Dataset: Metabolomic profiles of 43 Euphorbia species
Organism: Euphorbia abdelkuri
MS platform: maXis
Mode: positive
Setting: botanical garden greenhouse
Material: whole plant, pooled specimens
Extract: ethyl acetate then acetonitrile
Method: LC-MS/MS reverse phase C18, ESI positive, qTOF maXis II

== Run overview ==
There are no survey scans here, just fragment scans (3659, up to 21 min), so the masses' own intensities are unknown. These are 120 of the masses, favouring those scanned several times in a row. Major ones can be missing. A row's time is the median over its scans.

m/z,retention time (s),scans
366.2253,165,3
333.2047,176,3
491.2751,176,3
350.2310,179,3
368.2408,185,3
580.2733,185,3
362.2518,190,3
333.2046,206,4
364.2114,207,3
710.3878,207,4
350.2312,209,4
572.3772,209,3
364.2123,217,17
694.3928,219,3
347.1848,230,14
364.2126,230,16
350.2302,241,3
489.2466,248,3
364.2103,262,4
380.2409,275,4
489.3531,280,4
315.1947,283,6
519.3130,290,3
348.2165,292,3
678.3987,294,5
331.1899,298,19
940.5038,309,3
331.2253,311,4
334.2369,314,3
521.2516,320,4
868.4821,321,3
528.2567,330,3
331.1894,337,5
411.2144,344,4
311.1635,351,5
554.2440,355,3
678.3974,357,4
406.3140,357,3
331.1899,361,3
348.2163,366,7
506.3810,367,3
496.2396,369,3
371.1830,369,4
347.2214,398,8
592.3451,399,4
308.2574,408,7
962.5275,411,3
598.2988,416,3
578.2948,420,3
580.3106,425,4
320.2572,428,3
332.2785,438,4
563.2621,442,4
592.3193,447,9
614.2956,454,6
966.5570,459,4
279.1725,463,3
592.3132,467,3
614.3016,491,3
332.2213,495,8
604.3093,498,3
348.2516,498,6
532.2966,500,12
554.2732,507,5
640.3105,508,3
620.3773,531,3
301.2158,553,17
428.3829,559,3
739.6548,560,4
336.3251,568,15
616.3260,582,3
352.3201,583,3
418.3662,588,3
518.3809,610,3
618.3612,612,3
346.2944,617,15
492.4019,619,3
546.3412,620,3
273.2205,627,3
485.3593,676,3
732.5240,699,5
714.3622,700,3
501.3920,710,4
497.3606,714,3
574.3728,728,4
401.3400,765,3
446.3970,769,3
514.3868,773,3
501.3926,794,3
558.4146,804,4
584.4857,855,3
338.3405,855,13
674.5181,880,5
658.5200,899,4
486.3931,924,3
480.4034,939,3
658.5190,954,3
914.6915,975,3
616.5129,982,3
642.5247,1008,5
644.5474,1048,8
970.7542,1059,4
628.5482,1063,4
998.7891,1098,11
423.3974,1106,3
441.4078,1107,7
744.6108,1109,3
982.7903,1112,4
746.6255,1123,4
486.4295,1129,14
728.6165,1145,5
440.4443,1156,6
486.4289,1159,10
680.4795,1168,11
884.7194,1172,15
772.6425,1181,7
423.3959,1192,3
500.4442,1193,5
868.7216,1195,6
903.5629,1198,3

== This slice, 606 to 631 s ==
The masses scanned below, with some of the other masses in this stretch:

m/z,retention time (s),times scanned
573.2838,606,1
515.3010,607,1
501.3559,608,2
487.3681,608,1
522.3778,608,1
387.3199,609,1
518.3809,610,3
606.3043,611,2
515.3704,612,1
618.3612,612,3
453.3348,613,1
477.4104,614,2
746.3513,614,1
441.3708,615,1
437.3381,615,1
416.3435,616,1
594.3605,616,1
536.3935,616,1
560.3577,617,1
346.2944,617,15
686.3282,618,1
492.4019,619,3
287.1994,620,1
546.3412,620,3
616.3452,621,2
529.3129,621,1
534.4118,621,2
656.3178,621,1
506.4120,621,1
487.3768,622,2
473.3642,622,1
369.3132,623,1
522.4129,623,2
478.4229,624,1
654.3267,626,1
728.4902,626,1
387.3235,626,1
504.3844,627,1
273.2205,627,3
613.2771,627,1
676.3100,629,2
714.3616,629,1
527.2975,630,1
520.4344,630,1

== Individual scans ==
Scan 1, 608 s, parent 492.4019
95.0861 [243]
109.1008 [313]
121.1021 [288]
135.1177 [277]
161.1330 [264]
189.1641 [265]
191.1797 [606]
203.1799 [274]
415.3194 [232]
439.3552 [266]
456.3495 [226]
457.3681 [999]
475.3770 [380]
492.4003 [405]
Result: By mass alone: 109.1008 C8H13+.

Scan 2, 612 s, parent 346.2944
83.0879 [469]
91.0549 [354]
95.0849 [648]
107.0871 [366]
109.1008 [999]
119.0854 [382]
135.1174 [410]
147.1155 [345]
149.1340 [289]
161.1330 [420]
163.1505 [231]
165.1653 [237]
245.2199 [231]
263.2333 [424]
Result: By mass alone: 119.0854 C9H11+, 109.1008 C8H13+, 95.0849 C7H11+.

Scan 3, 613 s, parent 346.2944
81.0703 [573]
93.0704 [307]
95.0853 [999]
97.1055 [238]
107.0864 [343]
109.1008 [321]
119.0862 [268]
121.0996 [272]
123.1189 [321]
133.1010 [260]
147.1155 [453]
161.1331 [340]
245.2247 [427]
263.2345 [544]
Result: By mass alone: 133.1010 C10H13+, 109.1008 C8H13+, 95.0853 C7H11+.

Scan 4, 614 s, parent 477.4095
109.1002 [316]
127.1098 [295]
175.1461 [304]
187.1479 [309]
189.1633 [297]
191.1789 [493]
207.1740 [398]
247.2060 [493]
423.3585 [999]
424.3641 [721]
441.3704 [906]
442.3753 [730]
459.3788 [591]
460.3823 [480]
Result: Ion formula probably C30H54NO3+. What was isolated is the M+1 isotope of that ion.

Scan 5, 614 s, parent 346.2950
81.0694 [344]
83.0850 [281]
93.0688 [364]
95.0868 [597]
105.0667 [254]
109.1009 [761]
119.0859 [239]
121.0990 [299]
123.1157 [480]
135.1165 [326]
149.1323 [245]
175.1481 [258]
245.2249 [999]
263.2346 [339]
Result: C19H40NO4+; most likely C19H36O4 as [M+NH4]+. No structure assigned. (p = 0.93).
Peak formulas, by exact mass: m/z 81.0694 C6H9+ | m/z 83.0850 C6H11+ | m/z 93.0688 C7H9+ | m/z 109.1009 C8H13+ | m/z 123.1157 C9H15+ | m/z 135.1165 C10H15+ | m/z 245.2249 C18H29+ | m/z 263.2346 C18H31O+

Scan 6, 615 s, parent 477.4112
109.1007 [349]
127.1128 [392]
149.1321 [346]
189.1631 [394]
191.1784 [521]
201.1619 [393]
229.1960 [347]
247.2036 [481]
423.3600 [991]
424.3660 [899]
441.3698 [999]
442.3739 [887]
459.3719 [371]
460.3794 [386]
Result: C30H54NO3+; most likely C30H50O3 as [M+NH4]+. No structure assigned. What was isolated is the M+1 isotope of that ion. (p = 0.84)

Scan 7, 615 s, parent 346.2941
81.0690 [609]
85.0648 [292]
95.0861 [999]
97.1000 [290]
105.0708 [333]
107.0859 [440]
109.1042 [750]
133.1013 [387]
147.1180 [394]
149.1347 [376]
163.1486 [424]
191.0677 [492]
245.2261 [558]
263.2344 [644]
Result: By mass alone: 97.1000 C7H13+, 85.0648 C5H9O+, 81.0690 C6H9+.

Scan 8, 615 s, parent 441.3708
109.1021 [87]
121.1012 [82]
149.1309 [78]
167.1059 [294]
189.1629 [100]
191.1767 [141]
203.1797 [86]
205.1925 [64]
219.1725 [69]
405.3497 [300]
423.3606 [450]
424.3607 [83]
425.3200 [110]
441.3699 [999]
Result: Composition C30H49O2+; not identified further. (p = 1.00). Likely class: Prenol lipids.
Peak formulas, by exact mass: m/z 167.1059 C10H15O2+ | m/z 189.1629 C14H21+ | m/z 219.1725 C15H23O+ | m/z 405.3497 C30H45+ (loss of 2 H2O) | m/z 423.3606 C30H47O+ (loss of H2O) | m/z 441.3699 C30H49O2+ precursor

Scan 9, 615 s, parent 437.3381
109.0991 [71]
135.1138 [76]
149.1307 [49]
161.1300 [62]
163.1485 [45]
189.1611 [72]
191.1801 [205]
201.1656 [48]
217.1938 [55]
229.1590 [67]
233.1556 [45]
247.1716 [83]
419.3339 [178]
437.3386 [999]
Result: Composition C30H45O2+; not identified further.

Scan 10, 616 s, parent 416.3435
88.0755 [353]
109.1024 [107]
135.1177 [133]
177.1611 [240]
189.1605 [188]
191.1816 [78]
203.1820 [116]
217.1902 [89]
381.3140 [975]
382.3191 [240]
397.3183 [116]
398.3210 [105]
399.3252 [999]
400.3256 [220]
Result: By mass alone: 88.0755 C4H10NO+.

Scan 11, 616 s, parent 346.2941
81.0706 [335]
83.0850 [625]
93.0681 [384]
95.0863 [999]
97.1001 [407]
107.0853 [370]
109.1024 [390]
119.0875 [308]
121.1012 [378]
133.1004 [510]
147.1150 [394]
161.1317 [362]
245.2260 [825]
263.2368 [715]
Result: By mass alone: 133.1004 C10H13+, 107.0853 C8H11+, 97.1001 C7H13+, 83.0850 C6H11+.

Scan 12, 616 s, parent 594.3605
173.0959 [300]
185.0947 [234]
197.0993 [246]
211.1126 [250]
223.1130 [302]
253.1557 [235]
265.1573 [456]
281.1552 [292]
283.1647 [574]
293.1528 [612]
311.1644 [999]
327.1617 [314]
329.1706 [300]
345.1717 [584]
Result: Unknown.

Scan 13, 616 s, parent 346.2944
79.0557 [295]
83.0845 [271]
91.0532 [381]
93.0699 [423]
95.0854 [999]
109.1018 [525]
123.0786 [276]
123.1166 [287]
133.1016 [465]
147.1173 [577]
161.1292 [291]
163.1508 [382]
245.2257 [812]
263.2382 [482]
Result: By mass alone: 123.1166 C9H15+, 95.0854 C7H11+, 93.0699 C7H9+, 91.0532 C7H7+, 83.0845 C6H11+.

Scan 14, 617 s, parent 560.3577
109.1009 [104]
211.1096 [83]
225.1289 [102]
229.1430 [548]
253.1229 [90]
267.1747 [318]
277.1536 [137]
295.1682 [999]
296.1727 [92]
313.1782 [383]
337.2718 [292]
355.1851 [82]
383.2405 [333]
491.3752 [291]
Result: Ion formula probably C32H50NO7+. This spectrum alone may not be enough to confirm it. (p = 0.60).
Peak formulas, by exact mass: m/z 109.1009 C8H13+ | m/z 211.1096 C15H15O+ | m/z 229.1430 C12H21O4+ | m/z 295.1682 C20H23O2+ | m/z 313.1782 C20H25O3+ | m/z 337.2718 C21H37O3+ | m/z 383.2405 C21H35O6+ (loss of C11H15NO)

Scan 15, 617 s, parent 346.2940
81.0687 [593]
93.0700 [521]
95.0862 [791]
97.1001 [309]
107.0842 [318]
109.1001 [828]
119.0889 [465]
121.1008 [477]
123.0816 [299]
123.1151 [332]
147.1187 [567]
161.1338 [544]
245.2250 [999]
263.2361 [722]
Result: C19H40NO4+; most likely C19H36O4 as [M+NH4]+. No structure assigned. (p = 0.93).
Peak formulas, by exact mass: m/z 81.0687 C6H9+ | m/z 93.0700 C7H9+ | m/z 97.1001 C7H13+ | m/z 107.0842 C8H11+ | m/z 109.1001 C8H13+ | m/z 123.1151 C9H15+ | m/z 245.2250 C18H29+ | m/z 263.2361 C18H31O+

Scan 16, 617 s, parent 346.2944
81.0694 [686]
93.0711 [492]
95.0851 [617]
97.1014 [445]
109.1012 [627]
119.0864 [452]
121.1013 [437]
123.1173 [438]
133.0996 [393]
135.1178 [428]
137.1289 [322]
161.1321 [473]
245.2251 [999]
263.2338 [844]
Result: By mass alone: 133.0996 C10H13+, 109.1012 C8H13+, 95.0851 C7H11+, 81.0694 C6H9+.

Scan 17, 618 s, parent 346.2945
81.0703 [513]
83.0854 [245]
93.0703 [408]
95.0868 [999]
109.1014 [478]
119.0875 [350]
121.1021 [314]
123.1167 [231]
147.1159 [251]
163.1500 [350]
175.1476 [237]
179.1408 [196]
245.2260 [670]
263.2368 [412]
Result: By mass alone: 123.1167 C9H15+, 83.0854 C6H11+.

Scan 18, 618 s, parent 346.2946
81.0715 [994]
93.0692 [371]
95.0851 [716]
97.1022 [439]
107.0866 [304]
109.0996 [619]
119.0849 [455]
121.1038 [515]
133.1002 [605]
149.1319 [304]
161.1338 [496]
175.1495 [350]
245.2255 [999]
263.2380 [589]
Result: By mass alone: 133.1002 C10H13+, 119.0849 C9H11+, 95.0851 C7H11+, 93.0692 C7H9+.

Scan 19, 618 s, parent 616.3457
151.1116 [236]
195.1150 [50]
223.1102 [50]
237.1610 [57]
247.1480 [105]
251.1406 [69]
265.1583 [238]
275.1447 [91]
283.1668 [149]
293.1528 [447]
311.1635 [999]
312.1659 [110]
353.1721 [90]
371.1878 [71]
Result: C34H50NO9+; most likely C34H46O9 as [M+NH4]+. No structure assigned. (p = 0.97).
Peak formulas, by exact mass: m/z 151.1116 C10H15O+ | m/z 195.1150 C15H15+ | m/z 223.1102 C16H15O+ | m/z 251.1406 C18H19O+ | m/z 283.1668 C19H23O2+ | m/z 293.1528 C20H21O2+ | m/z 311.1635 C20H23O3+ | m/z 353.1721 C22H25O4+

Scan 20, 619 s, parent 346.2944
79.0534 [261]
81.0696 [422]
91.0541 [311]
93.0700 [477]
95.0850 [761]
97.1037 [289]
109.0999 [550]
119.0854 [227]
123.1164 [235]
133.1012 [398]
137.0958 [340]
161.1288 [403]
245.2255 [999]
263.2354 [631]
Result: C19H40NO4+; most likely C19H36O4 as [M+NH4]+. No structure assigned. (p = 0.94).
Peak formulas, by exact mass: m/z 79.0534 C6H7+ | m/z 81.0696 C6H9+ | m/z 91.0541 C7H7+ | m/z 93.0700 C7H9+ | m/z 95.0850 C7H11+ | m/z 109.0999 C8H13+ | m/z 119.0854 C9H11+ | m/z 123.1164 C9H15+ | m/z 133.1012 C10H13+ | m/z 137.0958 C9H13O+ | m/z 245.2255 C18H29+ | m/z 263.2354 C18H31O+

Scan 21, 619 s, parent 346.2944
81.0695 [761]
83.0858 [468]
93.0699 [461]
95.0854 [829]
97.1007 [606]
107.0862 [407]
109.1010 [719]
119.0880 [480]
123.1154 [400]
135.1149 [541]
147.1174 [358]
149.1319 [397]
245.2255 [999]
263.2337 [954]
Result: C19H40NO4+; most likely C19H36O4 as [M+NH4]+. No structure assigned. (p = 0.94).
Peak formulas, by exact mass: m/z 81.0695 C6H9+ | m/z 83.0858 C6H11+ | m/z 93.0699 C7H9+ | m/z 95.0854 C7H11+ | m/z 97.1007 C7H13+ | m/z 109.1010 C8H13+ | m/z 123.1154 C9H15+ | m/z 135.1149 C10H15+ | m/z 245.2255 C18H29+

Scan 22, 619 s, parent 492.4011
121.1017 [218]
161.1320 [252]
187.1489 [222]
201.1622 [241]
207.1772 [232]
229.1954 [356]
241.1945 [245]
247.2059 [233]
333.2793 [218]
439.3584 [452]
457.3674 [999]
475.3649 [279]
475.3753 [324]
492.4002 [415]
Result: Ion formula probably C30H54NO4+. A better scan would help confirm this.

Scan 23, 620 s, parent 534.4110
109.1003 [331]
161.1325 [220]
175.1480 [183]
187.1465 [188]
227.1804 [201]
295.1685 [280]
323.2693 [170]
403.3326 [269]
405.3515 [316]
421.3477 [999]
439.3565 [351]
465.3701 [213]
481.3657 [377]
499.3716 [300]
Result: Neutral losses: H2O + NH3 to 499.3716. By mass alone: 109.1003 C8H13+.

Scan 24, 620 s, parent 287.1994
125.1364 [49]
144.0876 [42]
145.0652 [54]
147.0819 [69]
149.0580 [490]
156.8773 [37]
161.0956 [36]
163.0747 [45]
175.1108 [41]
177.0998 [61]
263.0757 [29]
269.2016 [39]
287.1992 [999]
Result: Formula candidates: C19H27O2+, score 0.74. Top candidate: [M+H]+ of C19H26O2. Assuming C19H27O2+: fragments: 175.1108 C12H15O+, 163.0747 C10H11O2+, 161.0956 C11H13O+, 149.0580 C9H9O2+.

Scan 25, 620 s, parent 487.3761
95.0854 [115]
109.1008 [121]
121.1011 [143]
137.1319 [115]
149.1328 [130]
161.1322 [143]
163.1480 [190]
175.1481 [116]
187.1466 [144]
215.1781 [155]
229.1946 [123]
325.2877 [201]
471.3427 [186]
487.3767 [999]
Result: Composition C31H51O4+; not identified further. (p = 1.00).
Peak formulas, by exact mass: m/z 95.0854 C7H11+ | m/z 109.1008 C8H13+ | m/z 137.1319 C10H17+ | m/z 161.1322 C12H17+ | m/z 163.1480 C12H19+ | m/z 187.1466 C14H19+ | m/z 215.1781 C16H23+ | m/z 229.1946 C17H25+ | m/z 325.2877 C24H37+ (loss of C7H14O4) | m/z 471.3427 C30H47O4+ (loss of CH4) | m/z 487.3767 C31H51O4+ precursor

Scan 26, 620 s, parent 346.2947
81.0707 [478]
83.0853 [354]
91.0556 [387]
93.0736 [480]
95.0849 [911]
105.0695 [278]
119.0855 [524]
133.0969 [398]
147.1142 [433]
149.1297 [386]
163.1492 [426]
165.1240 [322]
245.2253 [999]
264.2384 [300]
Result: By mass alone: 105.0695 C8H9+, 95.0849 C7H11+, 83.0853 C6H11+.

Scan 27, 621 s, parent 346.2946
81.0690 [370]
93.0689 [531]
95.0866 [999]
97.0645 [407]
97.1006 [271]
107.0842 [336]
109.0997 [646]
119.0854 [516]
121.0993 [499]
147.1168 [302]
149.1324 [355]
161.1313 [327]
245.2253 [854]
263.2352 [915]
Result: C19H40NO4+; most likely C19H36O4 as [M+NH4]+. No structure assigned. (p = 0.92).
Peak formulas, by exact mass: m/z 81.0690 C6H9+ | m/z 93.0689 C7H9+ | m/z 97.0645 C6H9O+ | m/z 97.1006 C7H13+ | m/z 107.0842 C8H11+ | m/z 109.0997 C8H13+ | m/z 119.0854 C9H11+ | m/z 147.1168 C11H15+ | m/z 161.1313 C12H17+ | m/z 245.2253 C18H29+ | m/z 263.2352 C18H31O+

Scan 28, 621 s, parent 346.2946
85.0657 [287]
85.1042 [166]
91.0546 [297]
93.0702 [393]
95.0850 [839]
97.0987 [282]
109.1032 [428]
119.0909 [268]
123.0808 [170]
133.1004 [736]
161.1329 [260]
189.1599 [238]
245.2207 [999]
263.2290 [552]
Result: Composition C19H40NO4+; not identified further. A better scan would help confirm this. Some main peaks are unassigned, so the spectrum may be mixed.

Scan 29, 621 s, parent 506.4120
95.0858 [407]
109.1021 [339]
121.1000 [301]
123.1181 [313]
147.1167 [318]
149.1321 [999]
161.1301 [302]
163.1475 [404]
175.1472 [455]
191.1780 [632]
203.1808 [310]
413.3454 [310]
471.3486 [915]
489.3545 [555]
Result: By mass alone: 163.1475 C12H19+.

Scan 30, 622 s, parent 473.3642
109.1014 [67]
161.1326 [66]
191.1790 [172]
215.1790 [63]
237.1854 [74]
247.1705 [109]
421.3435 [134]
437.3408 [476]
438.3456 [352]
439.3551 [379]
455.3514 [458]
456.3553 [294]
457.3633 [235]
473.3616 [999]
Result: Unassigned.

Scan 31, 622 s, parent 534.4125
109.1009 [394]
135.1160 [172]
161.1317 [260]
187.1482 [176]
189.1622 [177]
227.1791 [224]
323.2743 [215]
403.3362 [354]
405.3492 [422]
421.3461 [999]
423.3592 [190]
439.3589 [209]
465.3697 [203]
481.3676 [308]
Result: C32H56NO5+; most likely C32H52O5 as [M+NH4]+. No structure assigned.

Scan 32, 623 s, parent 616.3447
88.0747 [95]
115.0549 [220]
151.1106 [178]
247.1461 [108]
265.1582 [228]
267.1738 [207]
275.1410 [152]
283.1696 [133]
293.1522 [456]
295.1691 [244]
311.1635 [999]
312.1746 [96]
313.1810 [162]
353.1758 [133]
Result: C34H50NO9+; most likely C34H46O9 as [M+NH4]+. No structure assigned. (p = 0.93).
Peak formulas, by exact mass: m/z 151.1106 C10H15O+ | m/z 247.1461 C19H19+ | m/z 265.1582 C19H21O+ | m/z 267.1738 C19H23O+ | m/z 275.1410 C20H19O+ | m/z 293.1522 C20H21O2+ | m/z 311.1635 C20H23O3+ | m/z 313.1810 C23H23N+•

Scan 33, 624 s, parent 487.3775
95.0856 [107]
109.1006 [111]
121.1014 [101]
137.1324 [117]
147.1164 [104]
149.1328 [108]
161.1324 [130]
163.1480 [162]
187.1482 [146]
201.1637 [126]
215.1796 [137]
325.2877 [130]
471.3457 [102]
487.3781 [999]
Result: By mass alone: 147.1164 C11H15+, 109.1006 C8H13+, 95.0856 C7H11+.

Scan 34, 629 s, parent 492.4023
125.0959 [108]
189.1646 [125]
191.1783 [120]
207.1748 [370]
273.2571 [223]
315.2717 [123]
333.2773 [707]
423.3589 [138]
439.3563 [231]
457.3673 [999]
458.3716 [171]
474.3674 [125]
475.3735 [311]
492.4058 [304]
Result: C30H54NO4+; most likely C30H50O4 as [M+NH4]+. No structure assigned.

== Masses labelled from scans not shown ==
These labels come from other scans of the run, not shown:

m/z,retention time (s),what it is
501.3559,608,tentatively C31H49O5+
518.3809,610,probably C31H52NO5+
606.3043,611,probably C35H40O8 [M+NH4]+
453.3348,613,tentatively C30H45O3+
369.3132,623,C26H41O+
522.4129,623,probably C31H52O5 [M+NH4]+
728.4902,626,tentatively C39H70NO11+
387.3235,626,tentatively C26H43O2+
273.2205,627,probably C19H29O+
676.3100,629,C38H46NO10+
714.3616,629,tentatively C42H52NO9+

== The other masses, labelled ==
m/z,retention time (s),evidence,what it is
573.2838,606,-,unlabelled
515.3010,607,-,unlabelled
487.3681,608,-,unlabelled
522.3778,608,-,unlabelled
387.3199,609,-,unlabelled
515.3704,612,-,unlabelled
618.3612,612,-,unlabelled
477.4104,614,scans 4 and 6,perhaps an isotope peak of C30H54NO3+
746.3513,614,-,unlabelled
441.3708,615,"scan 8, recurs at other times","C30H49O2+ (perhaps background, or a peak's tail)"
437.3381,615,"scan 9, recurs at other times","probably C30H45O2+ (perhaps background, or a peak's tail)"
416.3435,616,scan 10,unlabelled
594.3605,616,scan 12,unlabelled
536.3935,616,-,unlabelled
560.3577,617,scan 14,tentatively C32H50NO7+
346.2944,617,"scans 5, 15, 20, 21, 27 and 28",probably C19H36O4 [M+NH4]+
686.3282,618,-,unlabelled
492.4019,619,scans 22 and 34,probably C30H50O4 [M+NH4]+
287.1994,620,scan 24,unlabelled
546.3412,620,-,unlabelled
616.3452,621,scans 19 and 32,probably C34H46O9 [M+NH4]+
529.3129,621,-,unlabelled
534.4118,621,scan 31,probably C32H52O5 [M+NH4]+
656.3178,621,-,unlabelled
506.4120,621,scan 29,unlabelled
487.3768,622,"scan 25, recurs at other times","C31H51O4+ (perhaps background, or a peak's tail)"
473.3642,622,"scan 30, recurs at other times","unlabelled (perhaps background, or a peak's tail)"
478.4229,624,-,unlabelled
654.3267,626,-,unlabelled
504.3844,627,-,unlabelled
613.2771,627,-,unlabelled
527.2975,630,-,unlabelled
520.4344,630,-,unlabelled